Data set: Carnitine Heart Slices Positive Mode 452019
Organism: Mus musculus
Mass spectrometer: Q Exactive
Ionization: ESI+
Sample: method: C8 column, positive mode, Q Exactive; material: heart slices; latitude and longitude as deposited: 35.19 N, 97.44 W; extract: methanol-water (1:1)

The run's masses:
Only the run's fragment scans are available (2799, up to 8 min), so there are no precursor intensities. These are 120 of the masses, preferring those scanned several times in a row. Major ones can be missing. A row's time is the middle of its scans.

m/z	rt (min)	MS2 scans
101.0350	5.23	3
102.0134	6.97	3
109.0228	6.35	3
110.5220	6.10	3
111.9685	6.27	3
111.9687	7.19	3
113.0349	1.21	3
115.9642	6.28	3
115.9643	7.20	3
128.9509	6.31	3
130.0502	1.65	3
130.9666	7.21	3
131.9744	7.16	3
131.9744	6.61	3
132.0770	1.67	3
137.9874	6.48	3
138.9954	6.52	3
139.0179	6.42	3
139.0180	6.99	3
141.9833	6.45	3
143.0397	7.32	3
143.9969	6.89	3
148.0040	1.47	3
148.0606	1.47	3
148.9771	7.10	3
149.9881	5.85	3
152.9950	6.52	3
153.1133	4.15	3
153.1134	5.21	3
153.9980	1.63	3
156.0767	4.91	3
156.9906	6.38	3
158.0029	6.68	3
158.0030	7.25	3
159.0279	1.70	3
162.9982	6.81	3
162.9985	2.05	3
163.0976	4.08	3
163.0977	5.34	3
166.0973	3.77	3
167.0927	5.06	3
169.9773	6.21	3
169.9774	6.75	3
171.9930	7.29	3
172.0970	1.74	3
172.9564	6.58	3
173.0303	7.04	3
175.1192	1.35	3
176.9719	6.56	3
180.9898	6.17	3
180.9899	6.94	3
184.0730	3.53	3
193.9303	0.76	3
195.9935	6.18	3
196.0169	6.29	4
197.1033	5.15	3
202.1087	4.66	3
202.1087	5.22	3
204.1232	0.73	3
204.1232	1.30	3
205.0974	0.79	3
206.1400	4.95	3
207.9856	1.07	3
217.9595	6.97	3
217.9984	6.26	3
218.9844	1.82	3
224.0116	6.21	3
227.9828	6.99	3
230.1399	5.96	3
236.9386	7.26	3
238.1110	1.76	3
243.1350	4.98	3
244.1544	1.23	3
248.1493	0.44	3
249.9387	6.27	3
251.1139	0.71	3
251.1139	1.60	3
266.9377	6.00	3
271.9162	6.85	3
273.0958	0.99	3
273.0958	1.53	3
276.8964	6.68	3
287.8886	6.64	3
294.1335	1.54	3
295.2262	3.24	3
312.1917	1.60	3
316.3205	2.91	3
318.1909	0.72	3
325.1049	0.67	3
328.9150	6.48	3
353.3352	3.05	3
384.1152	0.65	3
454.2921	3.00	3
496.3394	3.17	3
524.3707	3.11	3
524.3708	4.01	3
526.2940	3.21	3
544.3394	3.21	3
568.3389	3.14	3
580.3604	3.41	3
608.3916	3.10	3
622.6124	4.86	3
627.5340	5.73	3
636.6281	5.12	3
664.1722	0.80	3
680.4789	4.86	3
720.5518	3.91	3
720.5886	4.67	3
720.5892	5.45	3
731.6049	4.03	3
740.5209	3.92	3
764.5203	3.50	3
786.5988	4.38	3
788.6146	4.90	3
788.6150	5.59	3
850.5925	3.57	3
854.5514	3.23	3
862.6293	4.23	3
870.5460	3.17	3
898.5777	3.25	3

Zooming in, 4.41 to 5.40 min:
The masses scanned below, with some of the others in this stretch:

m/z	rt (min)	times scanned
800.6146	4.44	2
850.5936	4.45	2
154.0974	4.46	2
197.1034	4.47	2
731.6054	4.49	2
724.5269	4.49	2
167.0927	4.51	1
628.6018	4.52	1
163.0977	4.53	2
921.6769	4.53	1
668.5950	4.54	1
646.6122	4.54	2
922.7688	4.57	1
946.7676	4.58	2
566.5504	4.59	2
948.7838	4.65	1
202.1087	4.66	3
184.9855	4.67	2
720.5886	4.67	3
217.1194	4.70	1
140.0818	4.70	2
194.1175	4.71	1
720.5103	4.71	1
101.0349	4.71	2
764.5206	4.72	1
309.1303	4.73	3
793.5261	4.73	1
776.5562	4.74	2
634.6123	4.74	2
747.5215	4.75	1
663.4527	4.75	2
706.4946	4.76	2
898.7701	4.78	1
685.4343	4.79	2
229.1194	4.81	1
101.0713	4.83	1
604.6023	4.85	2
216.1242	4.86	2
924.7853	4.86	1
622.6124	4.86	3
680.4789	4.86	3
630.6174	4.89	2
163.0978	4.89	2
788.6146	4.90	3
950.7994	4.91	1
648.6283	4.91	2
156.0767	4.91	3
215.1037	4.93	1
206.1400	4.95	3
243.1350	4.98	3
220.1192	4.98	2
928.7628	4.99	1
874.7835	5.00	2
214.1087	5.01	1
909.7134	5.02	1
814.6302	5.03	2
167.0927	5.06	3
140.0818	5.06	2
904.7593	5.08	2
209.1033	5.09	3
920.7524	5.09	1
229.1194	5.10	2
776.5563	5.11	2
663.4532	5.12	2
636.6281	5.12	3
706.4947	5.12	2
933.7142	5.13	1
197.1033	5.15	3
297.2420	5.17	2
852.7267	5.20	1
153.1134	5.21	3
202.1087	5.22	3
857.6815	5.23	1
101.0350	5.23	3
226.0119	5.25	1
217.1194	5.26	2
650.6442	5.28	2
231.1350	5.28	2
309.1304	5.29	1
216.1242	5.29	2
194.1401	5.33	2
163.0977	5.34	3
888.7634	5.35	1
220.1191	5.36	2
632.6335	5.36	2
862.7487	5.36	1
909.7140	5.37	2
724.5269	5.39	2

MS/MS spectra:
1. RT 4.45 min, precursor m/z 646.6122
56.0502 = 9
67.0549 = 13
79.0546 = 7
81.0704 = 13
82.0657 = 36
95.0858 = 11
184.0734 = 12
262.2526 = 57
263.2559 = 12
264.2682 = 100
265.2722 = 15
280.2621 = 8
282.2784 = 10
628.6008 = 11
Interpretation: Fragments are those of a ceramide. Mass fits Cer 42:3;O2, C42H79NO3, as [M+H]+.
Fragment ions:
56.0502 C3H6N+
67.0549 C5H7+
79.0546 C6H7+
81.0704 C6H9+
82.0657 C5H8N+
95.0858 C7H11+
262.2526 C18H32N+
264.2682 C18H34N+

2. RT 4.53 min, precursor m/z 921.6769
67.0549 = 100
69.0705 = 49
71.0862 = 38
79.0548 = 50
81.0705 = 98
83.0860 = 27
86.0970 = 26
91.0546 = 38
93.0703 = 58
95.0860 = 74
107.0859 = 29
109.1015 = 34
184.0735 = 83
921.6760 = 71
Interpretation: Small ions: 109.1015 C8H13+, 107.0859 C8H11+, 95.0860 C7H11+, 93.0703 C7H9+, 91.0546 C7H7+, 86.0970 C5H12N+, 83.0860 C6H11+, 81.0705 C6H9+, 79.0548 C6H7+, 71.0862 C5H11+, 69.0705 C5H9+, 67.0549 C5H7+.

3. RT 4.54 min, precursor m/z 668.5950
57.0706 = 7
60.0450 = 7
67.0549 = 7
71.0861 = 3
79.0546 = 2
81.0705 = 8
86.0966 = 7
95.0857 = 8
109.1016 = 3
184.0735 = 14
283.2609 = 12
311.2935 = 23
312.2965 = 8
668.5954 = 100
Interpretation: Elutes with scan 1, and the two masses fit one molecule, C42H79NO3, as [M+H]+ there and [M+Na]+ here. Without that clue: Small ions: 109.1016 C8H13+, 95.0857 C7H11+, 86.0966 C5H12N+, 81.0705 C6H9+, 79.0546 C6H7+, 71.0861 C5H11+, 67.0549 C5H7+, 60.0450 C2H6NO+, 57.0706 C4H9+.

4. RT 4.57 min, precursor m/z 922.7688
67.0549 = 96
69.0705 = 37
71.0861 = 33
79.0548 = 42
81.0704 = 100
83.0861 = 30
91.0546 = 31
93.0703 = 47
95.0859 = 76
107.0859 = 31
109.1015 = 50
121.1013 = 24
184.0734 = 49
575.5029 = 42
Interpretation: Small ions: 121.1013 C9H13+, 109.1015 C8H13+, 107.0859 C8H11+, 95.0859 C7H11+, 93.0703 C7H9+, 91.0546 C7H7+, 83.0861 C6H11+, 81.0704 C6H9+, 79.0548 C6H7+, 71.0861 C5H11+, 69.0705 C5H9+, 67.0549 C5H7+.

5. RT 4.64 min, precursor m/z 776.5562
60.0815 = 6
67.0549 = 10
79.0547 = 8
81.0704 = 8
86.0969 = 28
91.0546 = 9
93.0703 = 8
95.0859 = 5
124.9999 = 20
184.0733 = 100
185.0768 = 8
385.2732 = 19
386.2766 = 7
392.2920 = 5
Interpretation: Tentative composition C45H79NO7P+. Confidence 0.85.
Fragment ions:
60.0815 C3H10N+
67.0549 C5H7+
79.0547 C6H7+
81.0704 C6H9+
86.0969 C5H12N+
91.0546 C7H7+
93.0703 C7H9+
95.0859 C7H11+
124.9999 C2H6O4P+
184.0733 C5H15NO4P+
392.2920 C20H43NO4P+

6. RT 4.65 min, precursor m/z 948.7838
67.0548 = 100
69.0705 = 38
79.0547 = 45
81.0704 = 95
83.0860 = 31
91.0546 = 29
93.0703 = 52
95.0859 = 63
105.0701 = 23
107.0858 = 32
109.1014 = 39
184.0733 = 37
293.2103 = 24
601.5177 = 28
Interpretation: Small ions: 109.1014 C8H13+, 107.0858 C8H11+, 105.0701 C8H9+, 95.0859 C7H11+, 93.0703 C7H9+, 91.0546 C7H7+, 83.0860 C6H11+, 81.0704 C6H9+, 79.0547 C6H7+, 69.0705 C5H9+, 67.0548 C5H7+.

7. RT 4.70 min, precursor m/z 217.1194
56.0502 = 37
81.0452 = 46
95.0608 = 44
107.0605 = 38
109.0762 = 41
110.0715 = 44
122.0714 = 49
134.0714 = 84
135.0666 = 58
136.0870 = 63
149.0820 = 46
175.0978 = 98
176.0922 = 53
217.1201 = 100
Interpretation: Tentative composition C10H13N6+. Confidence 0.53.
Fragment ions:
56.0502 C3H6N+
81.0452 C4H5N2+
95.0608 C5H7N2+
107.0605 C6H7N2+
109.0762 C6H9N2+
110.0715 C5H8N3+
122.0714 C6H8N3+ (C4H5N3 lost)
134.0714 C7H8N3+ (C3H5N3 lost)
135.0666 C6H7N4+ (C4H6N2 lost)
136.0870 C7H10N3+ (C3H3N3 lost)
149.0820 C7H9N4+ (C3H4N2 lost)
175.0978 C9H11N4+ (CH2N2 lost)
217.1201 precursor

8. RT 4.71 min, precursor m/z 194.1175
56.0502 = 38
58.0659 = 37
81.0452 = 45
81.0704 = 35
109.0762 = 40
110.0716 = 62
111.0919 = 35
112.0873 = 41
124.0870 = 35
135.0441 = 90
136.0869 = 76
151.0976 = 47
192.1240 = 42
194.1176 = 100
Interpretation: Composition C11H16NO2+; not identified further. A better scan would help confirm this.

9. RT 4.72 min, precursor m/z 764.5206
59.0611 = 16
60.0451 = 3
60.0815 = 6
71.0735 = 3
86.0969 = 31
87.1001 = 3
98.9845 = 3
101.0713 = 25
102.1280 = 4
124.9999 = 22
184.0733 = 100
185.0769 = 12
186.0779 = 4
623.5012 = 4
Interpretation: Tentative composition C43H75NO8P+. Confidence 0.76.
Fragment ions:
60.0815 C3H10N+
86.0969 C5H12N+
124.9999 C2H6O4P+
184.0733 C5H15NO4P+

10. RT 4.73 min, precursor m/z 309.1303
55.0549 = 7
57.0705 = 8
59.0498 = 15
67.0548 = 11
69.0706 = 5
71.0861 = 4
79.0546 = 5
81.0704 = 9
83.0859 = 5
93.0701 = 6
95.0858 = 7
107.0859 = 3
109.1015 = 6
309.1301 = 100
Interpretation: Tentative composition C14H22NaO6+. Another ion of the same compound would help confirm this. Confidence 0.71.
Fragment ions:
55.0549 C4H7+
57.0705 C4H9+
59.0498 C3H7O+
67.0548 C5H7+
69.0706 C5H9+
71.0861 C5H11+
79.0546 C6H7+
81.0704 C6H9+
83.0859 C6H11+
93.0701 C7H9+
95.0858 C7H11+
107.0859 C8H11+
109.1015 C8H13+
309.1301 precursor

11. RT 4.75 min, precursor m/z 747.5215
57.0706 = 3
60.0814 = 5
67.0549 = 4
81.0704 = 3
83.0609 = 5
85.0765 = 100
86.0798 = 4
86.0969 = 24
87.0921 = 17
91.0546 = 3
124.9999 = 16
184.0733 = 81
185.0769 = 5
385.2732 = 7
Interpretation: Small ions: 87.0921 C4H11N2+, 86.0969 C5H12N+, 85.0765 C4H9N2+, 83.0609 C4H7N2+, 60.0814 C3H10N+.

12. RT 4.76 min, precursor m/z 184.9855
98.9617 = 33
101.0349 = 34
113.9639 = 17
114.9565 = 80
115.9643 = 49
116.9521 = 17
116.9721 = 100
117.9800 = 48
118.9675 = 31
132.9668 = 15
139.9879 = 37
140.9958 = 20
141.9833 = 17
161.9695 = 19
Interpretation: Likely inorganic or metal-containing ion. Confidence 0.80.

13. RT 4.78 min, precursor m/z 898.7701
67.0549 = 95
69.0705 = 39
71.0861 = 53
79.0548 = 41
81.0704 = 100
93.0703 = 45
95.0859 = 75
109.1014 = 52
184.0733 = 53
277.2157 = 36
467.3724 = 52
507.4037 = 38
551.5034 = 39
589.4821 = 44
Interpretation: Small ions: 109.1014 C8H13+, 95.0859 C7H11+, 93.0703 C7H9+, 81.0704 C6H9+, 79.0548 C6H7+, 71.0861 C5H11+, 69.0705 C5H9+, 67.0549 C5H7+.

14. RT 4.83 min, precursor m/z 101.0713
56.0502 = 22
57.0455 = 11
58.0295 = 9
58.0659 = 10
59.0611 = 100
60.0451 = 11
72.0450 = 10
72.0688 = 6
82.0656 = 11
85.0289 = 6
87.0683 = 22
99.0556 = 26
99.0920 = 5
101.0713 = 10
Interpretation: Ion C4H9N2O+, likely [M+H]+ of C4H8N2O; structure open. Confidence 0.82.
Fragment ions:
56.0502 C3H6N+ (CH3NO lost)
57.0455 C2H5N2+ (C2H4O lost)
58.0295 C2H4NO+ (C2H5N lost)
58.0659 C3H8N+ (HNCO lost)
59.0611 C2H7N2+ (C2H2O lost)
60.0451 C2H6NO+ (C2H3N lost)
72.0450 C3H6NO+ (CH3N lost)
101.0713 precursor

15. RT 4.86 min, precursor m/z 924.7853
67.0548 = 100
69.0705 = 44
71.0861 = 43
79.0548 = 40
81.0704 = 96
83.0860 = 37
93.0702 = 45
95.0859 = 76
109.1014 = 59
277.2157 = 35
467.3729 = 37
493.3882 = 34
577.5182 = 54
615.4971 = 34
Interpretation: Small ions: 109.1014 C8H13+, 95.0859 C7H11+, 93.0702 C7H9+, 83.0860 C6H11+, 81.0704 C6H9+, 79.0548 C6H7+, 71.0861 C5H11+, 69.0705 C5H9+, 67.0548 C5H7+.

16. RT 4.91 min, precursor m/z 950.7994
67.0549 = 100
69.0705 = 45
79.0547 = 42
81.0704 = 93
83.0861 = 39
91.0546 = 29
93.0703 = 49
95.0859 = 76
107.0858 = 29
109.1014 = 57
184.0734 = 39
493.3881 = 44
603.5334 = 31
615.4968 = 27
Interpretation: Small ions: 109.1014 C8H13+, 107.0858 C8H11+, 95.0859 C7H11+, 93.0703 C7H9+, 91.0546 C7H7+, 83.0861 C6H11+, 81.0704 C6H9+, 79.0547 C6H7+, 69.0705 C5H9+, 67.0549 C5H7+.

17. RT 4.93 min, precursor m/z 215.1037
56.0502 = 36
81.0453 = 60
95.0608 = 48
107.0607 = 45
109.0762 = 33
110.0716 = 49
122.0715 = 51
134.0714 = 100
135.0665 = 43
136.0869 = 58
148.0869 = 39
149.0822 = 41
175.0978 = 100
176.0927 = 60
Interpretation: Tentative composition C10H11N6+. This spectrum alone may not be enough to confirm it. Confidence 0.76.
Fragment ions:
56.0502 C3H6N+
81.0453 C4H5N2+
95.0608 C5H7N2+
107.0607 C6H7N2+
109.0762 C6H9N2+
110.0716 C5H8N3+
122.0715 C6H8N3+ (C4H3N3 lost)
134.0714 C7H8N3+ (C3H3N3 lost)
135.0665 C6H7N4+ (C4H4N2 lost)
148.0869 C8H10N3+ (C2HN3 lost)
149.0822 C7H9N4+ (C3H2N2 lost)
175.0978 C9H11N4+ (CN2 lost)
176.0927 C8H10N5+ (C2HN lost)

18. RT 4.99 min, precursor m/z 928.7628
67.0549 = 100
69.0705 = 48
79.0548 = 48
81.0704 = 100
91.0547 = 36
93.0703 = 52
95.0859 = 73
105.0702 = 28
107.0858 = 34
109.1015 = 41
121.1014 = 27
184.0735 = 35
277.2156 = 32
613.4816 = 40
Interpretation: Small ions: 121.1014 C9H13+, 109.1015 C8H13+, 107.0858 C8H11+, 105.0702 C8H9+, 95.0859 C7H11+, 93.0703 C7H9+, 91.0547 C7H7+, 81.0704 C6H9+, 79.0548 C6H7+, 69.0705 C5H9+, 67.0549 C5H7+.

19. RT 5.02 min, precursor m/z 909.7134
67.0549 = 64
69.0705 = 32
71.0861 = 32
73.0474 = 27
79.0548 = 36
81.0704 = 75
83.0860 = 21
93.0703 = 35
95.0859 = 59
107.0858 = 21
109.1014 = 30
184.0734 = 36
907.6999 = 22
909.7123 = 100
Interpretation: Small ions: 109.1014 C8H13+, 107.0858 C8H11+, 95.0859 C7H11+, 93.0703 C7H9+, 83.0860 C6H11+, 81.0704 C6H9+, 79.0548 C6H7+, 71.0861 C5H11+, 69.0705 C5H9+, 67.0549 C5H7+.

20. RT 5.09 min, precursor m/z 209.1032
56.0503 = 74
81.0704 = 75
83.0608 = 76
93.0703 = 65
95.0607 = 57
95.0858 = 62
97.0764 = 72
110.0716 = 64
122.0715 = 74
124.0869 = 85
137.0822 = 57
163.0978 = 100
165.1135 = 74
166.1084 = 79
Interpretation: Composition C9H13N4O2+; not identified further. A better scan would help confirm this. Confidence 0.96.
Ranked candidates for C9H14N4O3 [M+H-H2O]+:
Carnosine, NCCC(=O)NC(Cc1cnc[nH]1)C(=O)O (20%)
something else (80%)
Fragment ions:
56.0503 C3H6N+
81.0704 C6H9+
83.0608 C4H7N2+
93.0703 C7H9+
95.0607 C5H7N2+
95.0858 C7H11+
97.0764 C5H9N2+
110.0716 C5H8N3+ (C4H5NO2 lost)
122.0715 C6H8N3+ (C3H5NO2 lost)
124.0869 C6H10N3+ (C3H3NO2 lost)
137.0822 C6H9N4+ (C3H4O2 lost)
163.0978 C8H11N4+ (CH2O2 lost)
165.1135 C8H13N4+ (CO2 lost)

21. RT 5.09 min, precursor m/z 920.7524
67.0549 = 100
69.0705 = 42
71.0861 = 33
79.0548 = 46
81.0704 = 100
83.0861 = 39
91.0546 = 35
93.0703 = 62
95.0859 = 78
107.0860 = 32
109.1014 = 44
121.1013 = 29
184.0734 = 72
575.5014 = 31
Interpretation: Small ions: 121.1013 C9H13+, 109.1014 C8H13+, 107.0860 C8H11+, 95.0859 C7H11+, 93.0703 C7H9+, 91.0546 C7H7+, 83.0861 C6H11+, 81.0704 C6H9+, 79.0548 C6H7+, 71.0861 C5H11+, 69.0705 C5H9+, 67.0549 C5H7+.

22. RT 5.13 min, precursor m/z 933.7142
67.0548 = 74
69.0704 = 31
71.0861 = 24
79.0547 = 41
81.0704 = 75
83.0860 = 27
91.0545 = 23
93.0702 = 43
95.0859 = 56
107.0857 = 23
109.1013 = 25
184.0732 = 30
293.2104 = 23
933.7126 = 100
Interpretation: Small ions: 109.1013 C8H13+, 107.0857 C8H11+, 95.0859 C7H11+, 93.0702 C7H9+, 91.0545 C7H7+, 83.0860 C6H11+, 81.0704 C6H9+, 79.0547 C6H7+, 71.0861 C5H11+, 69.0704 C5H9+, 67.0548 C5H7+.

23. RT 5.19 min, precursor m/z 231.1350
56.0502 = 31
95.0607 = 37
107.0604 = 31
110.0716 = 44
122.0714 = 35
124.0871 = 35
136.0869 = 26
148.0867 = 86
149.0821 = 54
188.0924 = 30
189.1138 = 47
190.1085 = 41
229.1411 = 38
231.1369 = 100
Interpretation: Tentative composition C11H15N6+. Another ion of the same compound would help confirm this. Confidence 0.89.
Fragment ions:
56.0502 C3H6N+
95.0607 C5H7N2+
107.0604 C6H7N2+
110.0716 C5H8N3+
122.0714 C6H8N3+
124.0871 C6H10N3+
136.0869 C7H10N3+ (C4H5N3 lost)
148.0867 C8H10N3+ (C3H5N3 lost)
149.0821 C7H9N4+ (C4H6N2 lost)
189.1138 C10H13N4+ (CH2N2 lost)
190.1085 C9H12N5+ (C2H3N lost)
231.1369 precursor

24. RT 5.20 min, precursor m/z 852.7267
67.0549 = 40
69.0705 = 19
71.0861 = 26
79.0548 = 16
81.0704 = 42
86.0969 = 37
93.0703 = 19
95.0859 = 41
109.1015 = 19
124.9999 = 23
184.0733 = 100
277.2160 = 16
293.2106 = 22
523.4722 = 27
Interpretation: Small ions: 109.1015 C8H13+, 95.0859 C7H11+, 93.0703 C7H9+, 86.0969 C5H12N+, 81.0704 C6H9+, 79.0548 C6H7+, 71.0861 C5H11+, 69.0705 C5H9+, 67.0549 C5H7+.

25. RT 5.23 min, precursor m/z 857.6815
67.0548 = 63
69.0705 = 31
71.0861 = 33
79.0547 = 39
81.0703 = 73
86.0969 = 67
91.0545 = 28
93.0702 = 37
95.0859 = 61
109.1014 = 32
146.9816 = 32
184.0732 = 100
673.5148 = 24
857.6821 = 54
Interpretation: Small ions: 109.1014 C8H13+, 95.0859 C7H11+, 93.0702 C7H9+, 91.0545 C7H7+, 86.0969 C5H12N+, 81.0703 C6H9+, 79.0547 C6H7+, 71.0861 C5H11+, 69.0705 C5H9+, 67.0548 C5H7+.

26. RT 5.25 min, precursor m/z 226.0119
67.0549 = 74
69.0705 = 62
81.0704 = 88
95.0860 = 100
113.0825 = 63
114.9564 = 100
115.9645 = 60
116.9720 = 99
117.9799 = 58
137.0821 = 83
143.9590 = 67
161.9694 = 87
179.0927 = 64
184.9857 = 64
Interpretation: Likely inorganic or metal-containing ion. A better scan would help confirm this. Confidence 0.78.

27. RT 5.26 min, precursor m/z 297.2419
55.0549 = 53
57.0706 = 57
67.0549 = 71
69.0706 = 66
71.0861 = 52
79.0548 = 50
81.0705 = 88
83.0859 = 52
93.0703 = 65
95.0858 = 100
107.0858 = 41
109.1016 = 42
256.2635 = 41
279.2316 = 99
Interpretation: A weak lead: FA 18:1;O2, C18H34O4, [M+H-H2O]+. Confidence 0.51.
Fragment ions:
55.0549 C4H7+
57.0706 C4H9+
67.0549 C5H7+
69.0706 C5H9+
71.0861 C5H11+
79.0548 C6H7+
81.0705 C6H9+
83.0859 C6H11+
93.0703 C7H9+
95.0858 C7H11+
107.0858 C8H11+
109.1016 C8H13+
279.2316 C18H31O2+ (H2O lost)

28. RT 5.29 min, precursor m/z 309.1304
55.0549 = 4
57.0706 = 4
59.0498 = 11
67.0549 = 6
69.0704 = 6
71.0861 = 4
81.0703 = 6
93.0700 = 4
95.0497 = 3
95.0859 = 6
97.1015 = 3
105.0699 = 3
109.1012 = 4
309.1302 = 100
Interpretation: Tentative composition C14H22NaO6+. Another ion of the same compound would help confirm this. Confidence 0.71.
Fragment ions:
55.0549 C4H7+
57.0706 C4H9+
59.0498 C3H7O+
67.0549 C5H7+
69.0704 C5H9+
71.0861 C5H11+
81.0703 C6H9+
93.0700 C7H9+
95.0497 C6H7O+
95.0859 C7H11+
97.1015 C7H13+
105.0699 C8H9+
109.1012 C8H13+
309.1302 precursor

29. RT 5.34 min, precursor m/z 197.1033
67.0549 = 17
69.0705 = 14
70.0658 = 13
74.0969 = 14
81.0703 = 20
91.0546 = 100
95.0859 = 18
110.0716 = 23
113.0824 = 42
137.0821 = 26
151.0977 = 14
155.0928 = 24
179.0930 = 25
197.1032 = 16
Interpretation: Ion C8H13N4O2+, likely [M+H]+ of C8H12N4O2; structure open. A better scan would help confirm this. Confidence 0.84.
Fragment ions:
67.0549 C5H7+
69.0705 C5H9+
70.0658 C4H8N+
81.0703 C6H9+
110.0716 C5H8N3+ (C3H5NO2 lost)
113.0824 C4H9N4+ (C4H4O2 lost)
137.0821 C6H9N4+ (C2H4O2 lost)
151.0977 C7H11N4+ (CH2O2 lost)
155.0928 C6H11N4O+ (C2H2O lost)
179.0930 C8H11N4O+ (H2O lost)
197.1032 precursor

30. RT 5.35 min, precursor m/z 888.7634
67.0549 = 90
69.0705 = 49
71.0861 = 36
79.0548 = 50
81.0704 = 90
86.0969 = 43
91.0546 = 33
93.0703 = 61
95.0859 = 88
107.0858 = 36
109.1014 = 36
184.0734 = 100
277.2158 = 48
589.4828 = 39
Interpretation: Small ions: 109.1014 C8H13+, 107.0858 C8H11+, 95.0859 C7H11+, 93.0703 C7H9+, 91.0546 C7H7+, 86.0969 C5H12N+, 81.0704 C6H9+, 79.0548 C6H7+, 71.0861 C5H11+, 69.0705 C5H9+, 67.0549 C5H7+.

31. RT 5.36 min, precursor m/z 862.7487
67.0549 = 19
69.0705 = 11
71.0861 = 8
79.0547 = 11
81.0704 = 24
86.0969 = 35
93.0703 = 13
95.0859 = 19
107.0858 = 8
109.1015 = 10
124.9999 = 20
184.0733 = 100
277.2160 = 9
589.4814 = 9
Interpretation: Small ions: 109.1015 C8H13+, 107.0858 C8H11+, 95.0859 C7H11+, 93.0703 C7H9+, 86.0969 C5H12N+, 81.0704 C6H9+, 79.0547 C6H7+, 71.0861 C5H11+, 69.0705 C5H9+, 67.0549 C5H7+.

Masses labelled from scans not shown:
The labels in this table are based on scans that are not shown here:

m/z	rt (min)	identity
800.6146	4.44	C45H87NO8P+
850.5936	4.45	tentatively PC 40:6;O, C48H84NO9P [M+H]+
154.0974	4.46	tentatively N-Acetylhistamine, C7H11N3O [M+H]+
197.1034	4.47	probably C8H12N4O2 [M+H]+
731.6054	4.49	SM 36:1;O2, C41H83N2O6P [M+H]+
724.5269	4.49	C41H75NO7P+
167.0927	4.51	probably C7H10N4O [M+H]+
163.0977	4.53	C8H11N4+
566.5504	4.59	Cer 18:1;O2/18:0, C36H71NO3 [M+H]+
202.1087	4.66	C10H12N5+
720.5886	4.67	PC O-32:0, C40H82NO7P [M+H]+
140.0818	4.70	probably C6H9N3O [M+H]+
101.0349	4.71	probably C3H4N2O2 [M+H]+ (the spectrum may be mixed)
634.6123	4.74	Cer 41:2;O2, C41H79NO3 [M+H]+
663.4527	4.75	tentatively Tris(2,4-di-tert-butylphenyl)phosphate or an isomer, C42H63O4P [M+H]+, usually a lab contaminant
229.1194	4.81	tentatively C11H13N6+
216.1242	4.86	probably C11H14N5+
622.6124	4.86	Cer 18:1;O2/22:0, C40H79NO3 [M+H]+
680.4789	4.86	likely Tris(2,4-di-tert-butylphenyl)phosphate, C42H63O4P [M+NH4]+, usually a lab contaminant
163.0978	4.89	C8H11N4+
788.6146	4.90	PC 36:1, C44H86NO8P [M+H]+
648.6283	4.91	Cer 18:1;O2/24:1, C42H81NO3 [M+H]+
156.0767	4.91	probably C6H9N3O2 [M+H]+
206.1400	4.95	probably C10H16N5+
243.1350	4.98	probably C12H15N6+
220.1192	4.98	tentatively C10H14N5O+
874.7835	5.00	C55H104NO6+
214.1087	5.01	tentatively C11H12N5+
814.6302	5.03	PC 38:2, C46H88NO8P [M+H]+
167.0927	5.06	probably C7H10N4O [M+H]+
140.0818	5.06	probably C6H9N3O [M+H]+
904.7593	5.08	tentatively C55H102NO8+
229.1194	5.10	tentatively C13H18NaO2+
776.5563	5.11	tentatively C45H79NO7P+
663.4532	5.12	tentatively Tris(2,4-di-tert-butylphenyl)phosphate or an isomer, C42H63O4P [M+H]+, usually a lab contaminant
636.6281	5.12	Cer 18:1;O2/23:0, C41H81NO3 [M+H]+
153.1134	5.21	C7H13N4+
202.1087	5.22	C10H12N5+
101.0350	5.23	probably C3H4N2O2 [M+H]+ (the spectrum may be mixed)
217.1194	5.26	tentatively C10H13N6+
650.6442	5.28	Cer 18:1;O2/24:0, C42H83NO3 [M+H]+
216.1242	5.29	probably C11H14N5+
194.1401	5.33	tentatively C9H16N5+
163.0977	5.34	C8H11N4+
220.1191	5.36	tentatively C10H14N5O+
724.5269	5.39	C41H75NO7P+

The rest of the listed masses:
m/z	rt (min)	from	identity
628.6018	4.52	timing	probably [M+H-H2O]+ of the molecule that gives 646.6122 (Cer 42:3;O2)
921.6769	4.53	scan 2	unassigned
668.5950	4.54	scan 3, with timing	probably [M+Na]+ of the molecule that gives 646.6122 (Cer 42:3;O2)
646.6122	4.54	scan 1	Cer 42:3;O2, C42H79NO3 [M+H]+
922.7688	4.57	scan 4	unassigned
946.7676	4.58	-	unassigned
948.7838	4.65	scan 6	unassigned
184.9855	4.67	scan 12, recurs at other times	probably an inorganic or metal-containing ion (perhaps background, or a peak's tail)
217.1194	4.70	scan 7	tentatively C10H13N6+
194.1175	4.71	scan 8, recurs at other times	probably C11H16NO2+ (perhaps background, or a peak's tail)
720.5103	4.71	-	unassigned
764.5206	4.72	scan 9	tentatively C43H75NO8P+
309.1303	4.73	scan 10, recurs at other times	tentatively C14H22NaO6+ (perhaps background, or a peak's tail)
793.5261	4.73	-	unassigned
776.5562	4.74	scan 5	tentatively C45H79NO7P+
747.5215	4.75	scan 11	unassigned
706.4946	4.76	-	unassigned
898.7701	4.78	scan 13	unassigned
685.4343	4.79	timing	probably [M+Na]+ of the molecule that gives 680.4789 (likely Tris(2,4-di-tert-butylphenyl)phosphate), usually a lab contaminant
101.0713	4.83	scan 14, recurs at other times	probably C4H8N2O [M+H]+ (perhaps background, or a peak's tail)
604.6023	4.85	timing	probably [M+H-H2O]+ of the molecule that gives 622.6124 (Cer 18:1;O2/22:0)
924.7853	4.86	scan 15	unassigned
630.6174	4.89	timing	probably [M+H-H2O]+ of the molecule that gives 648.6283 (Cer 18:1;O2/24:1)
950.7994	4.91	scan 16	unassigned
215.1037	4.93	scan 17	tentatively C10H11N6+
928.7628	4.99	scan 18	unassigned
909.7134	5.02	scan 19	unassigned
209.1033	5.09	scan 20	probably C9H13N4O2+
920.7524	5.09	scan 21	unassigned
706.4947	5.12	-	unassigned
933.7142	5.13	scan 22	unassigned
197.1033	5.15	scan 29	probably C8H12N4O2 [M+H]+
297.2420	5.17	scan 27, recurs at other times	tentatively FA 18:1;O2, C18H34O4 [M+H-H2O]+ (perhaps background, or a peak's tail)
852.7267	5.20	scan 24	unassigned
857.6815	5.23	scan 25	unassigned
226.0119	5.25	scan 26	probably an inorganic or metal-containing ion
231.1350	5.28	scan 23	tentatively C11H15N6+
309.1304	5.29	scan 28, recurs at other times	tentatively C14H22NaO6+ (perhaps background, or a peak's tail)
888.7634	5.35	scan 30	unassigned
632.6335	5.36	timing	probably [M+H-H2O]+ of the molecule that gives 650.6442 (Cer 18:1;O2/24:0)
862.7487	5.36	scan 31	unassigned
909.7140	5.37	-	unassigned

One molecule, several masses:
- At 4.54 min, 3 masses probably come from one molecule, Cer 42:3;O2 (C42H79NO3): 646.6122 [M+H]+, 668.5950 [M+Na]+ and 628.6018 [M+H-H2O]+.
- At 4.86 min, 2 masses probably come from one molecule, Cer 18:1;O2/22:0 (C40H79NO3): 622.6124 [M+H]+ and 604.6023 [M+H-H2O]+.
- At 4.86 min, 2 masses probably come from one molecule, likely Tris(2,4-di-tert-butylphenyl)phosphate (C42H63O4P), usually a lab contaminant: 680.4789 [M+NH4]+ and 685.4343 [M+Na]+.
- At 4.91 min, 2 masses probably come from one molecule, Cer 18:1;O2/24:1 (C42H81NO3): 648.6283 [M+H]+ and 630.6174 [M+H-H2O]+.
- At 5.28 min, 2 masses probably come from one molecule, Cer 18:1;O2/24:0 (C42H83NO3): 650.6442 [M+H]+ and 632.6335 [M+H-H2O]+.